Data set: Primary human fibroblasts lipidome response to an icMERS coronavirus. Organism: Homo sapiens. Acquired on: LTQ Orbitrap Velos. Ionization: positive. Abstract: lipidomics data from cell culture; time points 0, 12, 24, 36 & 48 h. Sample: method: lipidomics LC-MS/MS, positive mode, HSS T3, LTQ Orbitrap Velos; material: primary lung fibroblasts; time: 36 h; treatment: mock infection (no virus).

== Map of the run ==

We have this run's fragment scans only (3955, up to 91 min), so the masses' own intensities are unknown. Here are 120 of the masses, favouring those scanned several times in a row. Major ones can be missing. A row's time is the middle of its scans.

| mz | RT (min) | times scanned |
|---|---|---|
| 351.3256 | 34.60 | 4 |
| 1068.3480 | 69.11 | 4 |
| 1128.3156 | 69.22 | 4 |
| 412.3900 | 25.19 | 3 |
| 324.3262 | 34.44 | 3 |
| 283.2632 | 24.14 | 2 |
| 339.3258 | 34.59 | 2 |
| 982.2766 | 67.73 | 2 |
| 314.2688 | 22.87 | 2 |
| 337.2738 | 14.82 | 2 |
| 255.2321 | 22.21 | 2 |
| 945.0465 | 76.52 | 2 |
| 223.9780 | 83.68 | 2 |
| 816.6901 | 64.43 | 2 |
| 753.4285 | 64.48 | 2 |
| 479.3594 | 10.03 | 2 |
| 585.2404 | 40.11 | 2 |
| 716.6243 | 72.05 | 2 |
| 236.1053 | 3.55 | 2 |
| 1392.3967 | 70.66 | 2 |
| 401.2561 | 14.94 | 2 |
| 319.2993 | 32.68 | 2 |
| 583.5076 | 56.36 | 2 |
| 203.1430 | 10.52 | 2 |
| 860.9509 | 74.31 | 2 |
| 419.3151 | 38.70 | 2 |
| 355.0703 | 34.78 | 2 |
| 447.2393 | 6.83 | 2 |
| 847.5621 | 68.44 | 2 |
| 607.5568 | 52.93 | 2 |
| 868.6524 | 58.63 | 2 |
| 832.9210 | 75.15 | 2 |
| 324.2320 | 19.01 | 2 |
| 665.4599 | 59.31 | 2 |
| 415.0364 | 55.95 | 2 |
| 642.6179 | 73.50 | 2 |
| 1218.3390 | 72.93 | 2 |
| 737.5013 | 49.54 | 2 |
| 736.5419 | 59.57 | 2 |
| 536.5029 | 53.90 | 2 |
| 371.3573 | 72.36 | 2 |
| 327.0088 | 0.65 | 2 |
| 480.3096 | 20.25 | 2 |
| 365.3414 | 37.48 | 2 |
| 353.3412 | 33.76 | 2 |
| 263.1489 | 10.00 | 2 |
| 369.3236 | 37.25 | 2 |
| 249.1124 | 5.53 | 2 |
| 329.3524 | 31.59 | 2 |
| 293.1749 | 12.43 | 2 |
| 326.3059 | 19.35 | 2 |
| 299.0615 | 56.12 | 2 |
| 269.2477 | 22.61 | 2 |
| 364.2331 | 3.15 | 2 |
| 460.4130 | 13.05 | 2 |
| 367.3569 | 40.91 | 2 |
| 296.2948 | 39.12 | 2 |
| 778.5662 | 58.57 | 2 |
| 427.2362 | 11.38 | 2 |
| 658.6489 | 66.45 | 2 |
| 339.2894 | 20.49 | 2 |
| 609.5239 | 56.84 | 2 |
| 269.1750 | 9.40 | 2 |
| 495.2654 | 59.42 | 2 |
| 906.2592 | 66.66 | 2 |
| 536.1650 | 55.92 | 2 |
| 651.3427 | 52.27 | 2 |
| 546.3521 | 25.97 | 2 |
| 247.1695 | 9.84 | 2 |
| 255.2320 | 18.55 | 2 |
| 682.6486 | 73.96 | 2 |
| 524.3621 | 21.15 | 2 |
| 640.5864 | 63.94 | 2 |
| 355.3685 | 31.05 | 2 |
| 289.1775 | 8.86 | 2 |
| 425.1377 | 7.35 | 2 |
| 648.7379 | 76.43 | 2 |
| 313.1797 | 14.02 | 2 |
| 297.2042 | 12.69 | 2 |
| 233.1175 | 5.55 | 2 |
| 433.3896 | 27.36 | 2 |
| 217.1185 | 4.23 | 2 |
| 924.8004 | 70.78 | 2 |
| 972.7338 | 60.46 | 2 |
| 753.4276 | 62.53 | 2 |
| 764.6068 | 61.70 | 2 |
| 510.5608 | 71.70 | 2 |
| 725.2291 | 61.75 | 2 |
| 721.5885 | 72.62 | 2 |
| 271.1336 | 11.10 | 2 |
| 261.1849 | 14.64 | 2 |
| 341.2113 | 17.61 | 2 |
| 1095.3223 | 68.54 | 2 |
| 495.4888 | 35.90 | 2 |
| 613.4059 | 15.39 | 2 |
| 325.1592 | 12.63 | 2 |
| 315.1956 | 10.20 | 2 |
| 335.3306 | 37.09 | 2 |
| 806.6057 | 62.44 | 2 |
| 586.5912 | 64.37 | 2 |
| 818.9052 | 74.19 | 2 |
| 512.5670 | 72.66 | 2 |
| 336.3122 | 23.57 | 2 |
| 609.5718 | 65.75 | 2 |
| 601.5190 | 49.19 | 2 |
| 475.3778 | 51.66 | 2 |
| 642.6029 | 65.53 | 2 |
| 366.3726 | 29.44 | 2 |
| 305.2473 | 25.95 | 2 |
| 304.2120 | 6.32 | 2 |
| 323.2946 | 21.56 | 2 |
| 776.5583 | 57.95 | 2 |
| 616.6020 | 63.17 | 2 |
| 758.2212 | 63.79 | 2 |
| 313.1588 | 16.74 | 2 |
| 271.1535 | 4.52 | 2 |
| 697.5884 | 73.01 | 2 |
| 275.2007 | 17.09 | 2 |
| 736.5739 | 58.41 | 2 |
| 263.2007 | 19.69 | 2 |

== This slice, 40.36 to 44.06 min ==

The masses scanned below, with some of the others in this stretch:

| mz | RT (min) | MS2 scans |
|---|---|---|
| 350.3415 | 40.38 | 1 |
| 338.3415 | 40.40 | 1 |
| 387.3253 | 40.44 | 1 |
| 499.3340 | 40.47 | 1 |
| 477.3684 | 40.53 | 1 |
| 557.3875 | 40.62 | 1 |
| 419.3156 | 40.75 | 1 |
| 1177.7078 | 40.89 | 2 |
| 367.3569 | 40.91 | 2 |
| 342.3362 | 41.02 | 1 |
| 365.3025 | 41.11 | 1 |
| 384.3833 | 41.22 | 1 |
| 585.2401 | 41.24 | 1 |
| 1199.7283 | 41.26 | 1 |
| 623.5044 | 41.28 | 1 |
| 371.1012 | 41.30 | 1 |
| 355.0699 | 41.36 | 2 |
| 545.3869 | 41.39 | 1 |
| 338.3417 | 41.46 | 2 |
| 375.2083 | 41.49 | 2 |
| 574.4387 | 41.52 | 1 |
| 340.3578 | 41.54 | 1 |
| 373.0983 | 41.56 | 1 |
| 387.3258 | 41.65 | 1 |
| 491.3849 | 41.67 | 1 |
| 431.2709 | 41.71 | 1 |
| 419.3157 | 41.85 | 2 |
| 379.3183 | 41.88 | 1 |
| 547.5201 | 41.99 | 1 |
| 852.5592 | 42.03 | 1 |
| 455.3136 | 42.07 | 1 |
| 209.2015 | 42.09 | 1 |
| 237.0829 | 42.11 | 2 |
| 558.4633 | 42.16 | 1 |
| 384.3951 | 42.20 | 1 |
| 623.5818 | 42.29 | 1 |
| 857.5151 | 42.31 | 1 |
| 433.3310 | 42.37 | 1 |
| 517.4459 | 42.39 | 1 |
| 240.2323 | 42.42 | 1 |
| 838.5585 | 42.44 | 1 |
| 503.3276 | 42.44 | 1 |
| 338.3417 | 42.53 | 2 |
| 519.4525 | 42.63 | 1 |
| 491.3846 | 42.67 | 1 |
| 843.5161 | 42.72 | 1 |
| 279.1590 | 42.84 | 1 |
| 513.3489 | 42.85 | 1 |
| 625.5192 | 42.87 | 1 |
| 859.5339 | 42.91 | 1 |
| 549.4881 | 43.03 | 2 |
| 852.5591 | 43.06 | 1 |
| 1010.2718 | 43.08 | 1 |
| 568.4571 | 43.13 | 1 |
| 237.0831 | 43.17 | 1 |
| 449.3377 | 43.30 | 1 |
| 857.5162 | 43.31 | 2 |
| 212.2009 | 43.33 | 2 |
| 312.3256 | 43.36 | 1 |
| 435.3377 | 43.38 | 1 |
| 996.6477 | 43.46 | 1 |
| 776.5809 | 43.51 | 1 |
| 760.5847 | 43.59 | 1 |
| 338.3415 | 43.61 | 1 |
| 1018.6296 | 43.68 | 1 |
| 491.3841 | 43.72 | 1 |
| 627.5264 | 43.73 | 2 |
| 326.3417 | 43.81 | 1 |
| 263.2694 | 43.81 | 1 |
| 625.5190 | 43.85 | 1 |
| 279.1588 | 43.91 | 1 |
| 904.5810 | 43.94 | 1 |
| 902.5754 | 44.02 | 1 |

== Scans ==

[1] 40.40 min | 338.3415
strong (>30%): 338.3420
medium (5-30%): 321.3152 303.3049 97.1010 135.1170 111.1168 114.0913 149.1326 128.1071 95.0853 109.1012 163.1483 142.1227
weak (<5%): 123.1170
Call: FA 22:1 amide, C22H43NO, [M+H]+ (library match). Double-bond position and branching are not determined.
Fragment ions:
97.1010: C7H13+
109.1012: C8H13+
111.1168: C8H15+
114.0913: C6H12NO+
123.1170: C9H15+
128.1071: C7H14NO+
135.1170: C10H15+
142.1227: C8H16NO+ loss of C14H28
149.1326: C11H17+
163.1483: C12H19+
303.3049: C22H39+ loss of H2O + NH3
321.3152: C22H41O+ loss of NH3
338.3420: precursor

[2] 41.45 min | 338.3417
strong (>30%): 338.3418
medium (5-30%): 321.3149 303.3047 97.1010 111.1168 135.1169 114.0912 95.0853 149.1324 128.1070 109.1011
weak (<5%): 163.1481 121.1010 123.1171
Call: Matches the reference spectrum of FA 22:1 amide: C22H43NO, ion [M+H]+. Double-bond position and branching are not determined.
Fragment ions:
97.1010: C7H13+
109.1011: C8H13+
111.1168: C8H15+
114.0912: C6H12NO+
121.1010: C9H13+
123.1171: C9H15+
128.1070: C7H14NO+
135.1169: C10H15+
149.1324: C11H17+
163.1481: C12H19+
303.3047: C22H39+ loss of H2O + NH3
321.3149: C22H41O+ loss of NH3
338.3418: precursor

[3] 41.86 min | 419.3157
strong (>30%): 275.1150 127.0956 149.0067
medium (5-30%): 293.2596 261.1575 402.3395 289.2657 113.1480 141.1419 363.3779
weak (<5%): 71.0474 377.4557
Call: Composition C26H43O4+; not identified further. A better scan would help confirm this. Much of the strong signal is not assigned to this ion.

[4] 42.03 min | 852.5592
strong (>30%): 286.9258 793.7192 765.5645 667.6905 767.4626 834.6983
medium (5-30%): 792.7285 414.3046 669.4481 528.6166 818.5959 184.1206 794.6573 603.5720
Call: Tentative composition C43H83NO13P+. Much of the strong signal is not assigned to this ion.

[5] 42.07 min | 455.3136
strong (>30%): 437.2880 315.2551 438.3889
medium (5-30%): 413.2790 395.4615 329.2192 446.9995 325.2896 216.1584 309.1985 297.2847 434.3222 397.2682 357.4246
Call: Tentative composition C27H44NaO4+. A better scan would help confirm this.

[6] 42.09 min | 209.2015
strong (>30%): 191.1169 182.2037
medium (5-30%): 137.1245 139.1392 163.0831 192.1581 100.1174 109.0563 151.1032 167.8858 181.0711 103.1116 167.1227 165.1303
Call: No confident formula. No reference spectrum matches.

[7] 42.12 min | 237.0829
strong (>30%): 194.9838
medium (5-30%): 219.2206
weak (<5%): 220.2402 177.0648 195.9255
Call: Reads as inorganic or metal-containing ion. A better scan would help confirm this.

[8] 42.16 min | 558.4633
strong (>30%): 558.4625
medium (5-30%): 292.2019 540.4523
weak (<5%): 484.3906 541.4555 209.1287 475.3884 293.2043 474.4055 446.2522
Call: C34H60N3O3+; most likely C34H59N3O3 as [M+H]+. No structure assigned.
Fragment ions:
209.1287: C11H17N2O2+
292.2019: C16H26N3O2+
474.4055: C29H52N3O2+ loss of C5H8O
475.3884: C29H51N2O3+ loss of C5H9N
484.3906: C30H50N3O2+ loss of C4H10O
540.4523: C34H58N3O2+ loss of H2O
558.4625: precursor

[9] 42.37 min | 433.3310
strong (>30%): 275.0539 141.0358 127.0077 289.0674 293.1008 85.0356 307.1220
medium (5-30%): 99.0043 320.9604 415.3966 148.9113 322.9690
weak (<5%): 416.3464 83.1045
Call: Tentative composition C27H45O4+. A better scan would help confirm this. Much of the strong signal is not assigned to this ion.

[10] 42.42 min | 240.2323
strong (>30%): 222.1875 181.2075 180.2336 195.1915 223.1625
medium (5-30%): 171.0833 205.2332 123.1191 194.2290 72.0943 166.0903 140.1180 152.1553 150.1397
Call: Tentative composition C15H30NO+. A better scan would help confirm this. Much of the strong signal is not assigned to this ion.

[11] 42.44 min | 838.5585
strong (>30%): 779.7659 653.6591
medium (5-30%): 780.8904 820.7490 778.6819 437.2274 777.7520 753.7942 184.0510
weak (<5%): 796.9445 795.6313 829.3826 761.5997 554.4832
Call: Tentative composition C46H81NO10P+. This ion alone may not settle the call. Much of the strong signal is not assigned to this ion.

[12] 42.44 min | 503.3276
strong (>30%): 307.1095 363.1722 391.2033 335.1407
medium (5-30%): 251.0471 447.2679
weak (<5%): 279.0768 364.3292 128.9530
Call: [M+H]+ of C30H47O4P; a weak lead is bis(2,4-ditert-butylphenyl) ethyl phosphate, CCOP(=O)(Oc1ccc(C(C)(C)C)cc1C(C)(C)C)Oc1ccc(C(C)(C)C)cc1C(C)(C)C or something close to it. Class: Organic phosphoric acids and derivatives.
Fragment ions:
251.0471: C12H12O4P+
307.1095: C16H20O4P+ loss of C14H28
335.1407: C18H24O4P+ loss of C12H24
363.1722: C20H28O4P+ loss of C10H20
391.2033: C22H32O4P+ loss of C8H16
Candidates for C30H47O4P [M+H]+, with the chance of each:
bis(2,4-ditert-butylphenyl) ethyl phosphate, CCOP(=O)(Oc1ccc(C(C)(C)C)cc1C(C)(C)C)Oc1ccc(C(C)(C)C)cc1C(C)(C)C 38%
none of these 62%

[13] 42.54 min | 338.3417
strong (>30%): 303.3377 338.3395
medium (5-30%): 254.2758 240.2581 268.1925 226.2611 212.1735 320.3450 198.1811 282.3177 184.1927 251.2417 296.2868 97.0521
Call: Composition C22H44NO+; not identified further. A better scan would help confirm this. Much of the strong signal is not assigned to this ion.

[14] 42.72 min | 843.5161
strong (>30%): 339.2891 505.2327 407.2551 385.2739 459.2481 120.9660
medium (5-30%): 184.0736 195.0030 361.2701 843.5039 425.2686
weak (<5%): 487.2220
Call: C46H77NaO10P+; most likely C46H77O10P as [M+Na]+. No structure assigned. Class: Glycerophospholipids.
Fragment ions:
195.0030: C3H9NaO6P+
339.2891: C21H39O3+
361.2701: C21H38NaO3+
385.2739: C25H37O3+
425.2686: C27H37O4+
459.2481: C21H41NaO7P+
487.2220: C25H37NaO6P+

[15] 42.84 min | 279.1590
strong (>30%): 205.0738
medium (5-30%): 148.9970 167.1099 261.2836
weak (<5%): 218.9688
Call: Composition C16H23O4+; not identified further. A better scan would help confirm this. Much of the strong signal is not assigned to this ion.

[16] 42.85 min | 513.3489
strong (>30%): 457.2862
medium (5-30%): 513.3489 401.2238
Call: Tentative composition C32H50O3P+.
Fragment ions:
401.2238: C24H34O3P+ loss of C8H16
457.2862: C28H42O3P+ loss of C4H8
513.3489: precursor
Candidates for C32H49O3P [M+H]+, with the chance of each:
CC(C)COp1oc2c(C(C)(C)C)cc(C(C)(C)C)cc2c2cc(C(C)(C)C)cc(C(C)(C)C)c2o1 12%
CCCCOp1oc2c(C(C)(C)C)cc(C(C)(C)C)cc2c2cc(C(C)(C)C)cc(C(C)(C)C)c2o1 (in silico) 8%
CC(C)COp1oc2c(CC(C)C)cc(CC(C)C)cc2c2cc(CC(C)C)cc(CC(C)C)c2o1 4%
none of these 76%

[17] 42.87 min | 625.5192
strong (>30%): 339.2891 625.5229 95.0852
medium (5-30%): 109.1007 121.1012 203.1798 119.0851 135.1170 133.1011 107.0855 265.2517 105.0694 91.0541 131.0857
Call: Candidate ion formulas, none certain: C41H69O4+ 0.86. Top candidate: [M+H]+ of C41H68O4. Under C41H69O4+: fragment formulas: 339.2891 C21H39O3+, 265.2517 C18H33O+, 203.1798 C15H23+, 135.1170 C10H15+, 133.1011 C10H13+, 131.0857 C10H11+, 121.1012 C9H13+, 119.0851 C9H11+, 109.1007 C8H13+, 107.0855 C8H11+, 105.0694 C8H9+, 95.0852 C7H11+, 91.0541 C7H7+. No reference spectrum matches. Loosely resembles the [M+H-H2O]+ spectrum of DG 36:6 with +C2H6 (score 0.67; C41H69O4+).

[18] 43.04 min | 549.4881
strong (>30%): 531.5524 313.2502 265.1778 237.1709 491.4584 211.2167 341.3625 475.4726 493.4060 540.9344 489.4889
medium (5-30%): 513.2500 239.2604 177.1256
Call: Composition C35H65O4+; not identified further. A better scan would help confirm this.

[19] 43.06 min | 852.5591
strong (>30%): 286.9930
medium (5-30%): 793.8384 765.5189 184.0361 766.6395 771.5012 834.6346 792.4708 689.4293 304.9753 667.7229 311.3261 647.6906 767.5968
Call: Tentative composition C43H83NO13P+. This ion alone may not settle the call.

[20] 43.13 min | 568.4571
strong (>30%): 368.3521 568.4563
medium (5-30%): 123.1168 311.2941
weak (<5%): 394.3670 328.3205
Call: Tentative composition C33H62NO6+.
Fragment ions:
123.1168: C9H15+
311.2941: C20H39O2+
368.3521: C23H46NO2+
394.3670: C25H48NO2+ loss of C8H14O4
568.4563: precursor

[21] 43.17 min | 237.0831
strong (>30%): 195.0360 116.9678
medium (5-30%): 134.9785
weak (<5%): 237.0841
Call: Reads as inorganic or metal-containing ion.

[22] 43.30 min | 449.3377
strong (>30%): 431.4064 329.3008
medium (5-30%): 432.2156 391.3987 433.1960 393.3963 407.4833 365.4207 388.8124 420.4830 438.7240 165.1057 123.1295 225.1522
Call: Tentative composition C26H45N2O4+. A better scan would help confirm this. Much of the strong signal is not assigned to this ion.

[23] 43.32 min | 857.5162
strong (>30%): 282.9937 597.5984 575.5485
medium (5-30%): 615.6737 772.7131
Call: Composition C43H79NaO13P+; not identified further. A better scan would help confirm this.

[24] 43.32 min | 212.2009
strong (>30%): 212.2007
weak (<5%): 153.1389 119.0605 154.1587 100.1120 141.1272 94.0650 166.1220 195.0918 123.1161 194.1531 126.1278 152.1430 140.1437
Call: C13H26NO+; most likely C13H25NO as [M+H]+. No structure assigned.
Fragment ions:
94.0650: C6H8N+
100.1120: C6H14N+ loss of C7H12O
123.1161: C9H15+ loss of C4H11NO
126.1278: C8H16N+ loss of C5H10O
140.1437: C9H18N+ loss of C4H8O
141.1272: C9H17O+ loss of C4H9N
152.1430: C10H18N+ loss of C3H8O
154.1587: C10H20N+ loss of C3H6O
212.2007: precursor

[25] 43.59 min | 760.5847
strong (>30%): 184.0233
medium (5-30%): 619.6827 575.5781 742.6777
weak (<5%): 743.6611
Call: Likely the lipid PC 34:1 (C42H82NO8P, [M+H]+).
Fragment ions:
184.0233: C7H6NO5+
575.5781: C39H75O2+ loss of C3H8NO6P

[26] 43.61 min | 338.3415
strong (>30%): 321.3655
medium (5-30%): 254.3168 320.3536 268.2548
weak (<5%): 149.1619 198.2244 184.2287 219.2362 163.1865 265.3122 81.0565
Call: Composition C22H44NO+; not identified further. A better scan would help confirm this. Much of the strong signal is not assigned to this ion.

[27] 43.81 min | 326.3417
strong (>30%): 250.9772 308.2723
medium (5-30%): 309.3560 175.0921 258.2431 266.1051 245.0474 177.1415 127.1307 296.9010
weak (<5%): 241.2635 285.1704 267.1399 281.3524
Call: Tentative composition C21H44NO+. A better scan would help confirm this. Much of the strong signal is not assigned to this ion.

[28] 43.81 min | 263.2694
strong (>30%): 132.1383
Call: Composition C14H35N2O2+; not identified further.
Fragment ions:
132.1383: C7H18NO+ loss of C7H17NO

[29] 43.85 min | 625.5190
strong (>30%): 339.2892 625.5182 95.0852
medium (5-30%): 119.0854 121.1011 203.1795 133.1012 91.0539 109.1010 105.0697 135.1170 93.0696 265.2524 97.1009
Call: C41H69O4+; most likely C41H70O5 as [M+H-H2O]+. No structure assigned. Class: Glycerolipids.
Fragment ions:
91.0539: C7H7+
93.0696: C7H9+
95.0852: C7H11+
97.1009: C7H13+
105.0697: C8H9+
109.1010: C8H13+
119.0854: C9H11+
121.1011: C9H13+
133.1012: C10H13+
135.1170: C10H15+
203.1795: C15H23+
265.2524: C18H33O+
339.2892: C21H39O3+
625.5182: precursor

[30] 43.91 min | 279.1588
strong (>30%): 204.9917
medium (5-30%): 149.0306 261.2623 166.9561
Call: Composition C16H23O4+; not identified further. A better scan would help confirm this. Much of the strong signal is not assigned to this ion.

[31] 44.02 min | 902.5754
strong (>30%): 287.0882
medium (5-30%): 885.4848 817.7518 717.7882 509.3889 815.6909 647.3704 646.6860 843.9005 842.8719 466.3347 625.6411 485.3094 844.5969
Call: Tentative composition C47H85NO13P+. This ion alone may not settle the call.

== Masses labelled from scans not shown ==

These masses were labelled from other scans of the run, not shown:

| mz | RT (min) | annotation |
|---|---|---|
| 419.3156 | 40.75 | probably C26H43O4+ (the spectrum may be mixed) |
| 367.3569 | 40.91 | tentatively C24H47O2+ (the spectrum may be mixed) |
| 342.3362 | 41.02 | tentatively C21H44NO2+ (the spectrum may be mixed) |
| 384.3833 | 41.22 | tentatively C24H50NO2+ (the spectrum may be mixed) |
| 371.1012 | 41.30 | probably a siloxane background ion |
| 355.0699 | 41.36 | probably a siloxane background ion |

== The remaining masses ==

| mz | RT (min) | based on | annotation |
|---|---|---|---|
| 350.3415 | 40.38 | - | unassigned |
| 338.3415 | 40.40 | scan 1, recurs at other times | putatively FA 22:1 amide, C22H43NO [M+H]+, usually a lab contaminant (perhaps background, or a peak's tail) |
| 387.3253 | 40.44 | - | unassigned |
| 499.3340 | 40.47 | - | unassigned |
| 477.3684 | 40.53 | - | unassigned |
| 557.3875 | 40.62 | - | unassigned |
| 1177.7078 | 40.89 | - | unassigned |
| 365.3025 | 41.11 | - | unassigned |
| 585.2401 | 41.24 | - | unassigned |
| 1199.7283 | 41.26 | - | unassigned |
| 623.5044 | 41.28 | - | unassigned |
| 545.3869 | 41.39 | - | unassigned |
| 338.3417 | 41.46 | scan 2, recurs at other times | putatively FA 22:1 amide, C22H43NO [M+H]+, usually a lab contaminant (perhaps background, or a peak's tail) |
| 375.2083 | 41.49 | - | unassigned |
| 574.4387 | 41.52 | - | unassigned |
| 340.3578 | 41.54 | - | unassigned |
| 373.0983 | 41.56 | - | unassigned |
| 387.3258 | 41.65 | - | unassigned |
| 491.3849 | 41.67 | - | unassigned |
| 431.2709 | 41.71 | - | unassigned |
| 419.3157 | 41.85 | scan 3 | probably C26H43O4+ (the spectrum may be mixed) |
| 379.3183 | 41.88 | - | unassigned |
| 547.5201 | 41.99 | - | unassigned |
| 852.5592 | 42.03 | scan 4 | tentatively C43H83NO13P+ (the spectrum may be mixed) |
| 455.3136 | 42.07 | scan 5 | tentatively C27H44NaO4+ |
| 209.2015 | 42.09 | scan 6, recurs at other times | unassigned (perhaps background, or a peak's tail) |
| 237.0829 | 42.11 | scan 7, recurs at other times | probably an inorganic or metal-containing ion (perhaps background, or a peak's tail) |
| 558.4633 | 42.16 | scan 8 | probably C34H59N3O3 [M+H]+ |
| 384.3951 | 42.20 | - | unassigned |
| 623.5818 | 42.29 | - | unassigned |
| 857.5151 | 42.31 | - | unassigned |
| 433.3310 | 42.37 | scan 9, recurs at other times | tentatively C27H45O4+ (the spectrum may be mixed) (perhaps background, or a peak's tail) |
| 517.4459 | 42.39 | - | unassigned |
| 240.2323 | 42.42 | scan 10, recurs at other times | tentatively C15H30NO+ (the spectrum may be mixed) (perhaps background, or a peak's tail) |
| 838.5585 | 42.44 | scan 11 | tentatively C46H81NO10P+ (the spectrum may be mixed) |
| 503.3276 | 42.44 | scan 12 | tentatively bis(2,4-ditert-butylphenyl) ethyl phosphate or an isomer, C30H47O4P [M+H]+, usually a lab contaminant |
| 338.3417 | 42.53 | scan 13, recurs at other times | probably C22H44NO+ (the spectrum may be mixed) (perhaps background, or a peak's tail) |
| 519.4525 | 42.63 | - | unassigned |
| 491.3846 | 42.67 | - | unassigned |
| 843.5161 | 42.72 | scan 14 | probably C46H77O10P [M+Na]+ |
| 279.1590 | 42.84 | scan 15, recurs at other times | probably C16H23O4+ (the spectrum may be mixed) (perhaps background, or a peak's tail) |
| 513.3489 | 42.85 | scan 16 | tentatively C32H50O3P+ |
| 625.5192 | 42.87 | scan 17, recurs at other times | unassigned (perhaps background, or a peak's tail) |
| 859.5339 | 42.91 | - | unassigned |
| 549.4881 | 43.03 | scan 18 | probably C35H65O4+ |
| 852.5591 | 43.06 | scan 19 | tentatively C43H83NO13P+ |
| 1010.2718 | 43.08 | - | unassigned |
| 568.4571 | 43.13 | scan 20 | tentatively C33H62NO6+ |
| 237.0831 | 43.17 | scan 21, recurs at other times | probably an inorganic or metal-containing ion (perhaps background, or a peak's tail) |
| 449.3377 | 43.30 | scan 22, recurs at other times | tentatively C26H45N2O4+ (the spectrum may be mixed) (perhaps background, or a peak's tail) |
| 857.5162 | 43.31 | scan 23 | probably C43H79NaO13P+ |
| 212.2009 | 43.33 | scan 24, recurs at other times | probably C13H25NO [M+H]+ (perhaps background, or a peak's tail) |
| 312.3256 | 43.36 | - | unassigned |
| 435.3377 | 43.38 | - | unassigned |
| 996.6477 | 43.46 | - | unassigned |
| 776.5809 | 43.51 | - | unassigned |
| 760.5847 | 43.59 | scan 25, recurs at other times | likely PC 34:1, C42H82NO8P [M+H]+ (perhaps background, or a peak's tail) |
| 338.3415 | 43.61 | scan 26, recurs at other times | probably C22H44NO+ (the spectrum may be mixed) (perhaps background, or a peak's tail) |
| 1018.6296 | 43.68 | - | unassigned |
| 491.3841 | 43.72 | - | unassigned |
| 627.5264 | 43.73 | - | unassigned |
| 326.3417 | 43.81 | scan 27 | tentatively C21H44NO+ (the spectrum may be mixed) |
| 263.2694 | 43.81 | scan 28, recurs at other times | C14H35N2O2+ (perhaps background, or a peak's tail) |
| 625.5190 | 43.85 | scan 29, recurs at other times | probably C41H70O5 [M+H-H2O]+ (perhaps background, or a peak's tail) |
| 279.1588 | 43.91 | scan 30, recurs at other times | probably C16H23O4+ (the spectrum may be mixed) (perhaps background, or a peak's tail) |
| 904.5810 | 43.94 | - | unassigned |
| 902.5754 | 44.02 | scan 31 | tentatively C47H85NO13P+ |